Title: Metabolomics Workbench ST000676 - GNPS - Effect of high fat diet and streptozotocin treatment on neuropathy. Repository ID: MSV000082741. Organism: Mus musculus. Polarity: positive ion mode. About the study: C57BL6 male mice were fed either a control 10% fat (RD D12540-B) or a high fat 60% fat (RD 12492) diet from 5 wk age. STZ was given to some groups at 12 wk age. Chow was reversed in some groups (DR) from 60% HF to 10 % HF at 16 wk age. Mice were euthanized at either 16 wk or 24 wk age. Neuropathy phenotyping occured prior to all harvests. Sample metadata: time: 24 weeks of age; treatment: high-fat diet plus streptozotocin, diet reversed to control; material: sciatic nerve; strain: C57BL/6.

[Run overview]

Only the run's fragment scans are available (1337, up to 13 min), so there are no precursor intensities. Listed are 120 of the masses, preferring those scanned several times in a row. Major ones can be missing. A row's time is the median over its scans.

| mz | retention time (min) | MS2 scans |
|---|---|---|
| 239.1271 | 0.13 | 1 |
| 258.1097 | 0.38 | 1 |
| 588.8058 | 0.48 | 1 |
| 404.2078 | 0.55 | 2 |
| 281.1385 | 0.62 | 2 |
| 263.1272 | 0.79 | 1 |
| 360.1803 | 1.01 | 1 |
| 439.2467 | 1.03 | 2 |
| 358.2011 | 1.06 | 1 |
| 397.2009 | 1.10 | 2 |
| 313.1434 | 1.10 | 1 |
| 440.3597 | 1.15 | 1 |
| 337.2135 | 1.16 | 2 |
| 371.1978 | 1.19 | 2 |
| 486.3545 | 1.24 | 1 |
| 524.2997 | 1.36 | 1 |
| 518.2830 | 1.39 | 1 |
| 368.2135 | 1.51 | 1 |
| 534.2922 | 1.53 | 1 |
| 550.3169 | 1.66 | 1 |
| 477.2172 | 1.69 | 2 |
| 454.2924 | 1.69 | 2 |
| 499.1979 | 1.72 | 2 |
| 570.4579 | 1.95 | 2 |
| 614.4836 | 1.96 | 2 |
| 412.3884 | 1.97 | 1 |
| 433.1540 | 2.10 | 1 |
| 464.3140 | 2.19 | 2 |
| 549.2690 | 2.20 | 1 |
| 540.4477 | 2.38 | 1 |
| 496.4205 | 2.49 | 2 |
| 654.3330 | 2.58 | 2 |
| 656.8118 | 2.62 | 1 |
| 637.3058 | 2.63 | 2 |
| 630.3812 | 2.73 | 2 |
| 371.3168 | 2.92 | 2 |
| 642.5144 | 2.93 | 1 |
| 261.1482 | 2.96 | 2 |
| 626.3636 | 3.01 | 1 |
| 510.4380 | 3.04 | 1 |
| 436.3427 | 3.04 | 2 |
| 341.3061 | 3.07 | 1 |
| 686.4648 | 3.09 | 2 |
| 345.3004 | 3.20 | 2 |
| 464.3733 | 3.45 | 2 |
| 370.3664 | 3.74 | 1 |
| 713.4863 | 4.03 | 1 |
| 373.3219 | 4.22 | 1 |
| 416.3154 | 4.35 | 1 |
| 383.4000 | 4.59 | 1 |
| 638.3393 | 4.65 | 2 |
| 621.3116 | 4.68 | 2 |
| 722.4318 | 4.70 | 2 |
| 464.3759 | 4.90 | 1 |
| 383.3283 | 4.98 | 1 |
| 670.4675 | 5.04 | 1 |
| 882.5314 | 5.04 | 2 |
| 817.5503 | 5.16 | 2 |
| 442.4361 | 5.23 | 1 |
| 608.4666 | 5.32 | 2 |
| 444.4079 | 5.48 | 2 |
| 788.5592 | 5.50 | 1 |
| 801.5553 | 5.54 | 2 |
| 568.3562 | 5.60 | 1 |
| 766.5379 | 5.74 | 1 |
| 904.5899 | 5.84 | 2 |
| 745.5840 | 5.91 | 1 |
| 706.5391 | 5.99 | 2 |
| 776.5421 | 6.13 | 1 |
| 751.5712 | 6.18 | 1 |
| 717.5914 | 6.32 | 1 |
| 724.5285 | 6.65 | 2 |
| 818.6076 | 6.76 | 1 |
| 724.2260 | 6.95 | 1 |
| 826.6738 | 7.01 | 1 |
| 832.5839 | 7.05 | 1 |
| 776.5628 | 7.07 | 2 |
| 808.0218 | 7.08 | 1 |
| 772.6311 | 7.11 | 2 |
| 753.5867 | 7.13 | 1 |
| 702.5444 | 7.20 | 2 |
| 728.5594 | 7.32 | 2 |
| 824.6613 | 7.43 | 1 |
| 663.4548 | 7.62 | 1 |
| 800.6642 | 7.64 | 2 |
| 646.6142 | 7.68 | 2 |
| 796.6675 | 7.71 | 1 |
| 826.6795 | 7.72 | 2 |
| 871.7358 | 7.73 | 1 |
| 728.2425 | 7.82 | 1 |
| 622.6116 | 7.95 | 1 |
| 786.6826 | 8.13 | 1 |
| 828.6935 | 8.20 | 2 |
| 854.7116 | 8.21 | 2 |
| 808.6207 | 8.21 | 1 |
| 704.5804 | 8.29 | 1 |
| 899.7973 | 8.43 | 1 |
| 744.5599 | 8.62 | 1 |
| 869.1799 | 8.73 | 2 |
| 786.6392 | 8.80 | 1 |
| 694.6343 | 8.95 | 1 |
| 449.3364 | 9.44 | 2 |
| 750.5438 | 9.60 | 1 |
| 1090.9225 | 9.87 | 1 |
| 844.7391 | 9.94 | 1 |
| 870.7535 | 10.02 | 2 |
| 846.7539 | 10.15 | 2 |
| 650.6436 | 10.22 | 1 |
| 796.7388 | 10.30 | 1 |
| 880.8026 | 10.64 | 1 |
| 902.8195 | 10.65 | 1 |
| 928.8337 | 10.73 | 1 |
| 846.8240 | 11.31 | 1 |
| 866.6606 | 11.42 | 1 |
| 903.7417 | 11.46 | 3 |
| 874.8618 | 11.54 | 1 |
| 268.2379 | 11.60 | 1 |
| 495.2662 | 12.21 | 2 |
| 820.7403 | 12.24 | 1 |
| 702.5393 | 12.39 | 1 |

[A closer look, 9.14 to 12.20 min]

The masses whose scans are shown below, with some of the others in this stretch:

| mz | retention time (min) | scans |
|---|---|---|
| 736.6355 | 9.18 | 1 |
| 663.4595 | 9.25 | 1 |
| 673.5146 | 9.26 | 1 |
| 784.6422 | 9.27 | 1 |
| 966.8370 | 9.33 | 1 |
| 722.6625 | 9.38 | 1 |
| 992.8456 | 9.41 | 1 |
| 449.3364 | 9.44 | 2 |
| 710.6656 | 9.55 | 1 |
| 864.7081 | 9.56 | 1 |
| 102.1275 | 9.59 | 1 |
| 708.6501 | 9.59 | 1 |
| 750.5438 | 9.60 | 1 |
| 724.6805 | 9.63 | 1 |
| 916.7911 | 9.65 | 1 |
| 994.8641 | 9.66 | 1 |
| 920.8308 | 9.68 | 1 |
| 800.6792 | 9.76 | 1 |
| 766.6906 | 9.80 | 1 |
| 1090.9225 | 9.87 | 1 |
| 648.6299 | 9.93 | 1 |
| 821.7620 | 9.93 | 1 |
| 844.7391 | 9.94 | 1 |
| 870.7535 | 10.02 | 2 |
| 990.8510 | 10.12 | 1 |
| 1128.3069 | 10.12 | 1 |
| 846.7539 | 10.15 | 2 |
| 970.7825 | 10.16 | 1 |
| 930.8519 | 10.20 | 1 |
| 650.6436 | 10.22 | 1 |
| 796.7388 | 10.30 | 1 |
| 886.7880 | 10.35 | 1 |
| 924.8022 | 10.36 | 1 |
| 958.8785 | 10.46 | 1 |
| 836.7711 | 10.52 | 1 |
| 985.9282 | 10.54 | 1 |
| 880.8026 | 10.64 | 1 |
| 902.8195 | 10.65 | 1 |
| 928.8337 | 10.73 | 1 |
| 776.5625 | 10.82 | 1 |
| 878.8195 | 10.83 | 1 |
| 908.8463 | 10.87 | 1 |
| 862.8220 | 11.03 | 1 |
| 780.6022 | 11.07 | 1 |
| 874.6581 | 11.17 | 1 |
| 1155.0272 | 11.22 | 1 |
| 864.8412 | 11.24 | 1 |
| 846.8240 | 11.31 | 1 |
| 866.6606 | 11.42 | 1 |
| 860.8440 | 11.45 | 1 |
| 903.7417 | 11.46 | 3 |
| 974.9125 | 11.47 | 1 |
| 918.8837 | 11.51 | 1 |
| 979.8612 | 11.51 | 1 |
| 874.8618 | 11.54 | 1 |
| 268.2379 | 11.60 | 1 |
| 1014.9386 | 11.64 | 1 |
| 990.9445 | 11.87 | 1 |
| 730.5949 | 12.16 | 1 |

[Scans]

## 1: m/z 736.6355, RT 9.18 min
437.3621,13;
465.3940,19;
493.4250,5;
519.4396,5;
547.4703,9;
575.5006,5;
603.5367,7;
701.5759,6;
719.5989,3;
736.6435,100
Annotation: Formula candidates: C45H87NO4P+ 0.10. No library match.

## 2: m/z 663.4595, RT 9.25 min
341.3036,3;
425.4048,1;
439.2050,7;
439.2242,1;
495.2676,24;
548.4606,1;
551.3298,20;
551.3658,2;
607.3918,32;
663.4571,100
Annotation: Tentatively Tris(2,4-di-tert-butylphenyl)phosphate, CC(C)(C)c1ccc(OP(=O)(Oc2ccc(C(C)(C)C)cc2C(C)(C)C)Oc2ccc(C(C)(C)C)cc2C(C)(C)C)c(C(C)(C)C)c1 (C42H63O4P, [M+H]+). Confidence 0.68. Likely class: Organic phosphoric acids and derivatives.
Ranked candidates for C42H63O4P [M+H]+: Tris(2,4-di-tert-butylphenyl)phosphate, CC(C)(C)c1ccc(OP(=O)(Oc2ccc(C(C)(C)C)cc2C(C)(C)C)Oc2ccc(C(C)(C)C)cc2C(C)(C)C)c(C(C)(C)C)c1, p=0.68; tris(3,5-ditert-butylphenyl) phosphate, CC(C)(C)c1cc(OP(=O)(Oc2cc(C(C)(C)C)cc(C(C)(C)C)c2)Oc2cc(C(C)(C)C)cc(C(C)(C)C)c2)cc(C(C)(C)C)c1, p=0.04; not listed, p=0.28
Assigned peaks: 439.2050 C26H32O4P+; 495.2676 C30H40O4P+; 551.3298 C34H48O4P+; 551.3658 C35H52O3P+; 607.3918 C38H56O4P+; 663.4571 precursor

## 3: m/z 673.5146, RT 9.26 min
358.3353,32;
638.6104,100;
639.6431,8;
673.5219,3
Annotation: Likely inorganic or metal-containing ion. A better scan would help confirm this. Confidence 0.68.

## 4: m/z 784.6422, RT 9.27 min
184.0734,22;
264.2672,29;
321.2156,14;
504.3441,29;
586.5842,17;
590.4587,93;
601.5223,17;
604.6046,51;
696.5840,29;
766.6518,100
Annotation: Tentative composition C47H87NNaO6+. Another ion of the same compound would help confirm this.

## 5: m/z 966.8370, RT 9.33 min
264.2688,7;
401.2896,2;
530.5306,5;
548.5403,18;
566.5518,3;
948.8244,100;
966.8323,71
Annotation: C58H112NO9+; most likely C58H111NO9 as [M+H]+. No structure assigned. Confidence 0.97.
Ranked candidates for C58H111NO9 [M+H]+: CCCCCCCCCCCCCC=CC(O)C(COC1OC(CO)C(O)C(O)C1OC(=O)CCCCCCCCCCCCCCC)NC(=O)CCCCCCCCCCCCCCCCC (in silico), p=0.17; CCCCCCCCCCCCCC=CC(O)C(COC1OC(COC(=O)CCCCCCCCCCCCCCC)C(O)C(O)C1O)NC(=O)CCCCCCCCCCCCCCCCC (in silico), p=0.03; not listed, p=0.80
Assigned peaks: 264.2688 C18H34N+; 548.5403 C36H70NO2+; 948.8244 C58H110NO8+; 966.8323 precursor

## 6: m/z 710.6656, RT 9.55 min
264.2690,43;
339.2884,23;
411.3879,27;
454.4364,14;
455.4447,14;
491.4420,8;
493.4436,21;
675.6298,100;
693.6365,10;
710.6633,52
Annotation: The ion is C44H88NO5+. Confidence 1.00. Likely class: Glycerolipids.
Assigned peaks: 264.2690 C18H34N+; 339.2884 C21H39O3+; 455.4447 C29H59O3+; 675.6298 C44H83O4+; 693.6365 C44H85O5+; 710.6633 precursor

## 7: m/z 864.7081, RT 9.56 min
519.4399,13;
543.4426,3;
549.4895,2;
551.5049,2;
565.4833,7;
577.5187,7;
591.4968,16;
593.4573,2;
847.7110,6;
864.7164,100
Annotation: Lipid: TG 52:8 (C55H90O6, [M+NH4]+).
Assigned peaks: 519.4399 C33H59O4+; 565.4833 C35H65O5+; 577.5187 C37H69O4+; 591.4968 C37H67O5+; 593.4573 C39H61O4+; 864.7164 precursor

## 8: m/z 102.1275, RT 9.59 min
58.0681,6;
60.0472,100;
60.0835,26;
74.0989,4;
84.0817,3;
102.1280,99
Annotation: Tentative composition C6H16N+.

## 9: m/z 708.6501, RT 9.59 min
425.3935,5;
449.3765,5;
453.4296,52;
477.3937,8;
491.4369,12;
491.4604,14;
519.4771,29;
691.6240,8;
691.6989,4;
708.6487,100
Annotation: Tentative composition C44H86NO5+. Confidence 0.76.
Assigned peaks: 453.4296 C29H57O3+; 519.4771 C34H63O3+; 691.6240 C44H83O5+; 708.6487 precursor

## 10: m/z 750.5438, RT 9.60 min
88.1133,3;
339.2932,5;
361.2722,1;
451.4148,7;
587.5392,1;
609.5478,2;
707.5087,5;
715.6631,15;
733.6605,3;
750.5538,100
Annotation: Tentative composition C41H78NNaO7P+. Another ion of the same compound would help confirm this.

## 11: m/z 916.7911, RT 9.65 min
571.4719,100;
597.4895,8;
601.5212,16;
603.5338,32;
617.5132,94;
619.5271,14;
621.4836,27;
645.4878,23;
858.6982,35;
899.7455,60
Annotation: C57H106NO7+; most likely C57H102O7 as [M+NH4]+. No structure assigned. Confidence 0.88. Likely class: Glycerolipids. A better scan would help confirm this.
Assigned peaks: 571.4719 C37H63O4+; 601.5212 C39H69O4+; 603.5338 C39H71O4+; 617.5132 C39H69O5+; 619.5271 C39H71O5+

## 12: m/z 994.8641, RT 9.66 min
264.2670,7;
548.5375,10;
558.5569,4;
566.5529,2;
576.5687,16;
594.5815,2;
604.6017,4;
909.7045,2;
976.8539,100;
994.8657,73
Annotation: C60H116NO9+; most likely C60H115NO9 as [M+H]+. No structure assigned. Confidence 0.91.
Ranked candidates for C60H115NO9 [M+H]+: CCCCCCCCCCCCCC=CC(O)C(COC1OC(CO)C(O)C(O)C1OC(=O)CCCCCCCCCCCCCCC)NC(=O)CCCCCCCCCCCCCCCCCCC (in silico), p=0.17; CCCCCCCCCCCCCC=CC(O)C(COC1OC(COC(=O)CCCCCCCCCCCCCCC)C(O)C(O)C1O)NC(=O)CCCCCCCCCCCCCCCCCCC (in silico), p=0.04; not listed, p=0.79
Assigned peaks: 264.2670 C18H34N+; 548.5375 C36H70NO2+; 576.5687 C38H74NO2+; 976.8539 C60H114NO8+; 994.8657 precursor

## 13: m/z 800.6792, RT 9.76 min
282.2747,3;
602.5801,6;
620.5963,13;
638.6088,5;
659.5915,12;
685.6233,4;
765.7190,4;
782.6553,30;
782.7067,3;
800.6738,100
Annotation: Tentative composition C48H91NNaO6+. Another ion of the same compound would help confirm this. Confidence 0.83.
Assigned peaks: 602.5801 C38H77NNaO2+; 638.6088 C40H80NO4+; 659.5915 C41H80NaO4+; 800.6738 precursor

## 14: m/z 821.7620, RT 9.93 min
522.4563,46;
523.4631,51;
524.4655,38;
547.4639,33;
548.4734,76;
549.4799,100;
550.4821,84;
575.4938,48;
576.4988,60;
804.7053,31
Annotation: Tentative composition C52H101O6+. Another ion of the same compound would help confirm this.

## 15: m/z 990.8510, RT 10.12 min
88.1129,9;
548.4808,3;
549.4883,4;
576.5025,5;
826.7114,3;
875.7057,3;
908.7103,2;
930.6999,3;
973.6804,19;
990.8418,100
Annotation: Tentative composition C64H112NO6+.

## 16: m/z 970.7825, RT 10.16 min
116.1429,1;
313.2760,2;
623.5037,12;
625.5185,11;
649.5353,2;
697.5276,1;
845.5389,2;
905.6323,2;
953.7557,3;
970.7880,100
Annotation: C63H104NO6+; most likely C63H100O6 as [M+NH4]+. No structure assigned. Confidence 0.94. Likely class: Glycerolipids.
Assigned peaks: 313.2760 C22H35N+•; 623.5037 C41H67O4+; 625.5185 C41H69O4+; 697.5276 C43H71NO6+•; 953.7557 C63H101O6+; 970.7880 precursor

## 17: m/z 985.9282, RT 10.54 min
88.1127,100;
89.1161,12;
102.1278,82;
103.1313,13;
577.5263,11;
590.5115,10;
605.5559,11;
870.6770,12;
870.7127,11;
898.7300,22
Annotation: Low-mass fragments fit 102.1278 C6H16N+, 88.1127 C5H14N+. No confident formula. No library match.

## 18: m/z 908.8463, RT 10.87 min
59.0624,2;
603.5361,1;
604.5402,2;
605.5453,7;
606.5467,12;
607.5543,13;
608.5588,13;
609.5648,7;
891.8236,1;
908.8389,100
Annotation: Tentative composition C57H112NO6+. What was isolated is the M+2 isotope of that ion. Confidence 0.54.

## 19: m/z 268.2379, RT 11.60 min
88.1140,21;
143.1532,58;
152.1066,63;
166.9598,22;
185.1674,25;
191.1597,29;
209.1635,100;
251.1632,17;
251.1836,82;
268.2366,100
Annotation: Mass differences fit C3H9N to 209.1635. Low-mass fragments fit 143.1532 C8H19N2+. No confident formula. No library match.

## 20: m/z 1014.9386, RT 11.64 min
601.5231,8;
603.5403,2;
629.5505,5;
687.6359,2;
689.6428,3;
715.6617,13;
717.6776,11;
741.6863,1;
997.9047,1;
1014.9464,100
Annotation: The ion is C65H124NO6+. Confidence 0.99. Likely class: Glycerolipids.
Assigned peaks: 629.5505 C41H73O4+; 689.6428 C45H85O4+; 715.6617 C47H87O4+; 717.6776 C47H89O4+; 1014.9464 precursor

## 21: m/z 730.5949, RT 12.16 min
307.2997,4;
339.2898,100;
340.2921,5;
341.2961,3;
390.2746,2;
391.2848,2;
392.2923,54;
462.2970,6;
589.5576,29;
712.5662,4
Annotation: Formula candidates: C45H80NO6+ 0.17. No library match.

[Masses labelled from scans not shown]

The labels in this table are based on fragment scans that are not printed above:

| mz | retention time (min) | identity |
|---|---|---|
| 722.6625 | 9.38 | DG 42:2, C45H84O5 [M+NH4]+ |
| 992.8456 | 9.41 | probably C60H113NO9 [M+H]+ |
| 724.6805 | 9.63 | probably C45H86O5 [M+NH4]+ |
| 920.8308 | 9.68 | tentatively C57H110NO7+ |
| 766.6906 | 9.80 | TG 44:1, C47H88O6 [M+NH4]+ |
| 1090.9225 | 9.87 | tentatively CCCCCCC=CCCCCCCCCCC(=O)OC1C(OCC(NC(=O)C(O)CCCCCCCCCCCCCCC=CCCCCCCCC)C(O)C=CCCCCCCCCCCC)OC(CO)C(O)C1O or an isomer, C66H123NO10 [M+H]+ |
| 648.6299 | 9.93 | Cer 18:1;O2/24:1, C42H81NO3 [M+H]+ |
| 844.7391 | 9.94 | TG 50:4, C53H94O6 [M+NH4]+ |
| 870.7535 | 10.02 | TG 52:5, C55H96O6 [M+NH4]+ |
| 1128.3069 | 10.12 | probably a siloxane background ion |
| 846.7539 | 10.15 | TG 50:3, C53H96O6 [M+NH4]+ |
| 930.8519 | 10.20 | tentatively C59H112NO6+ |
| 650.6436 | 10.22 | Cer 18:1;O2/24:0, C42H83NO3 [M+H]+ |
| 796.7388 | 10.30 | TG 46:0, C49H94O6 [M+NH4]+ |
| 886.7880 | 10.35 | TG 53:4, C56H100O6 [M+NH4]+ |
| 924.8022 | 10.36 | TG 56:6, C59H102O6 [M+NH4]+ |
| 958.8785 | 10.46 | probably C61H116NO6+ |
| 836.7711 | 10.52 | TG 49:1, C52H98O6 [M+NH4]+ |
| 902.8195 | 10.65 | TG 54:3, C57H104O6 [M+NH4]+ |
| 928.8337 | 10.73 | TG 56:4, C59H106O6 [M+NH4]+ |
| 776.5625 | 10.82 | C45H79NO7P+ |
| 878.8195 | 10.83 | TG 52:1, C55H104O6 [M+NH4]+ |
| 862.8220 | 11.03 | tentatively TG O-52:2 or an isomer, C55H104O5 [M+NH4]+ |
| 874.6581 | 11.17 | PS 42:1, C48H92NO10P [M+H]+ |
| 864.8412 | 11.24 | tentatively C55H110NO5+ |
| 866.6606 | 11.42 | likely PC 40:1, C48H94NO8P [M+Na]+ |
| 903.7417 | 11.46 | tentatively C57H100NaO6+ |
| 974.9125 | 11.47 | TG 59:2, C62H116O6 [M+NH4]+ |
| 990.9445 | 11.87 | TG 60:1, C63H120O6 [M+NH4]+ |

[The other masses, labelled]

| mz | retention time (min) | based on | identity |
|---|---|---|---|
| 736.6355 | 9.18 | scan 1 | unknown |
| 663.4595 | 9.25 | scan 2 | tentatively Tris(2,4-di-tert-butylphenyl)phosphate, C42H63O4P [M+H]+, usually a lab contaminant |
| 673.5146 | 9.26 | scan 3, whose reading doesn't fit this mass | unknown |
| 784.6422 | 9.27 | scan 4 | tentatively C47H87NNaO6+ |
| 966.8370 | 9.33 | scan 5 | probably C58H111NO9 [M+H]+ |
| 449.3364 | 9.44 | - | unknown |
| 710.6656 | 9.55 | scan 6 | C44H88NO5+ |
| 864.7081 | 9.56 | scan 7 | TG 52:8, C55H90O6 [M+NH4]+ |
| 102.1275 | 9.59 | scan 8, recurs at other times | tentatively C6H16N+ (perhaps background, or a peak's tail) |
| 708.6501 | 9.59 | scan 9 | tentatively C44H86NO5+ |
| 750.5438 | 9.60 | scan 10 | tentatively C41H78NNaO7P+ |
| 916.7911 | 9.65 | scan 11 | probably C57H102O7 [M+NH4]+ |
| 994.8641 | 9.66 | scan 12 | probably C60H115NO9 [M+H]+ |
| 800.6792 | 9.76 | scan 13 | tentatively C48H91NNaO6+ |
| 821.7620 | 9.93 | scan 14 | tentatively C52H101O6+ |
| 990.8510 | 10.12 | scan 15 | tentatively C64H112NO6+ |
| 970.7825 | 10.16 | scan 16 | probably C63H100O6 [M+NH4]+ |
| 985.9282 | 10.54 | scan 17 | unknown |
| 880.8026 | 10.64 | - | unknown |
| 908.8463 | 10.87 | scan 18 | perhaps an isotope peak of C57H112NO6+ |
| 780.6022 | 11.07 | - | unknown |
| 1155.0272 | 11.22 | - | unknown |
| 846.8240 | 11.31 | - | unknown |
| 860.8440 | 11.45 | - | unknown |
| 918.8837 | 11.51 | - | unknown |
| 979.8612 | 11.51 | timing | probably [M+Na]+ of the molecule that gives 974.9125 (TG 59:2) |
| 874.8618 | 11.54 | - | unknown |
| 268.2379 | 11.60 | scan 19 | unknown |
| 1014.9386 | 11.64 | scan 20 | C65H124NO6+ |
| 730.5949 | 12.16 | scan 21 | unknown |

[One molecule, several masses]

- At 11.47 min, 2 masses probably come from one molecule, TG 59:2 (C62H116O6): 974.9125 [M+NH4]+ and 979.8612 [M+Na]+.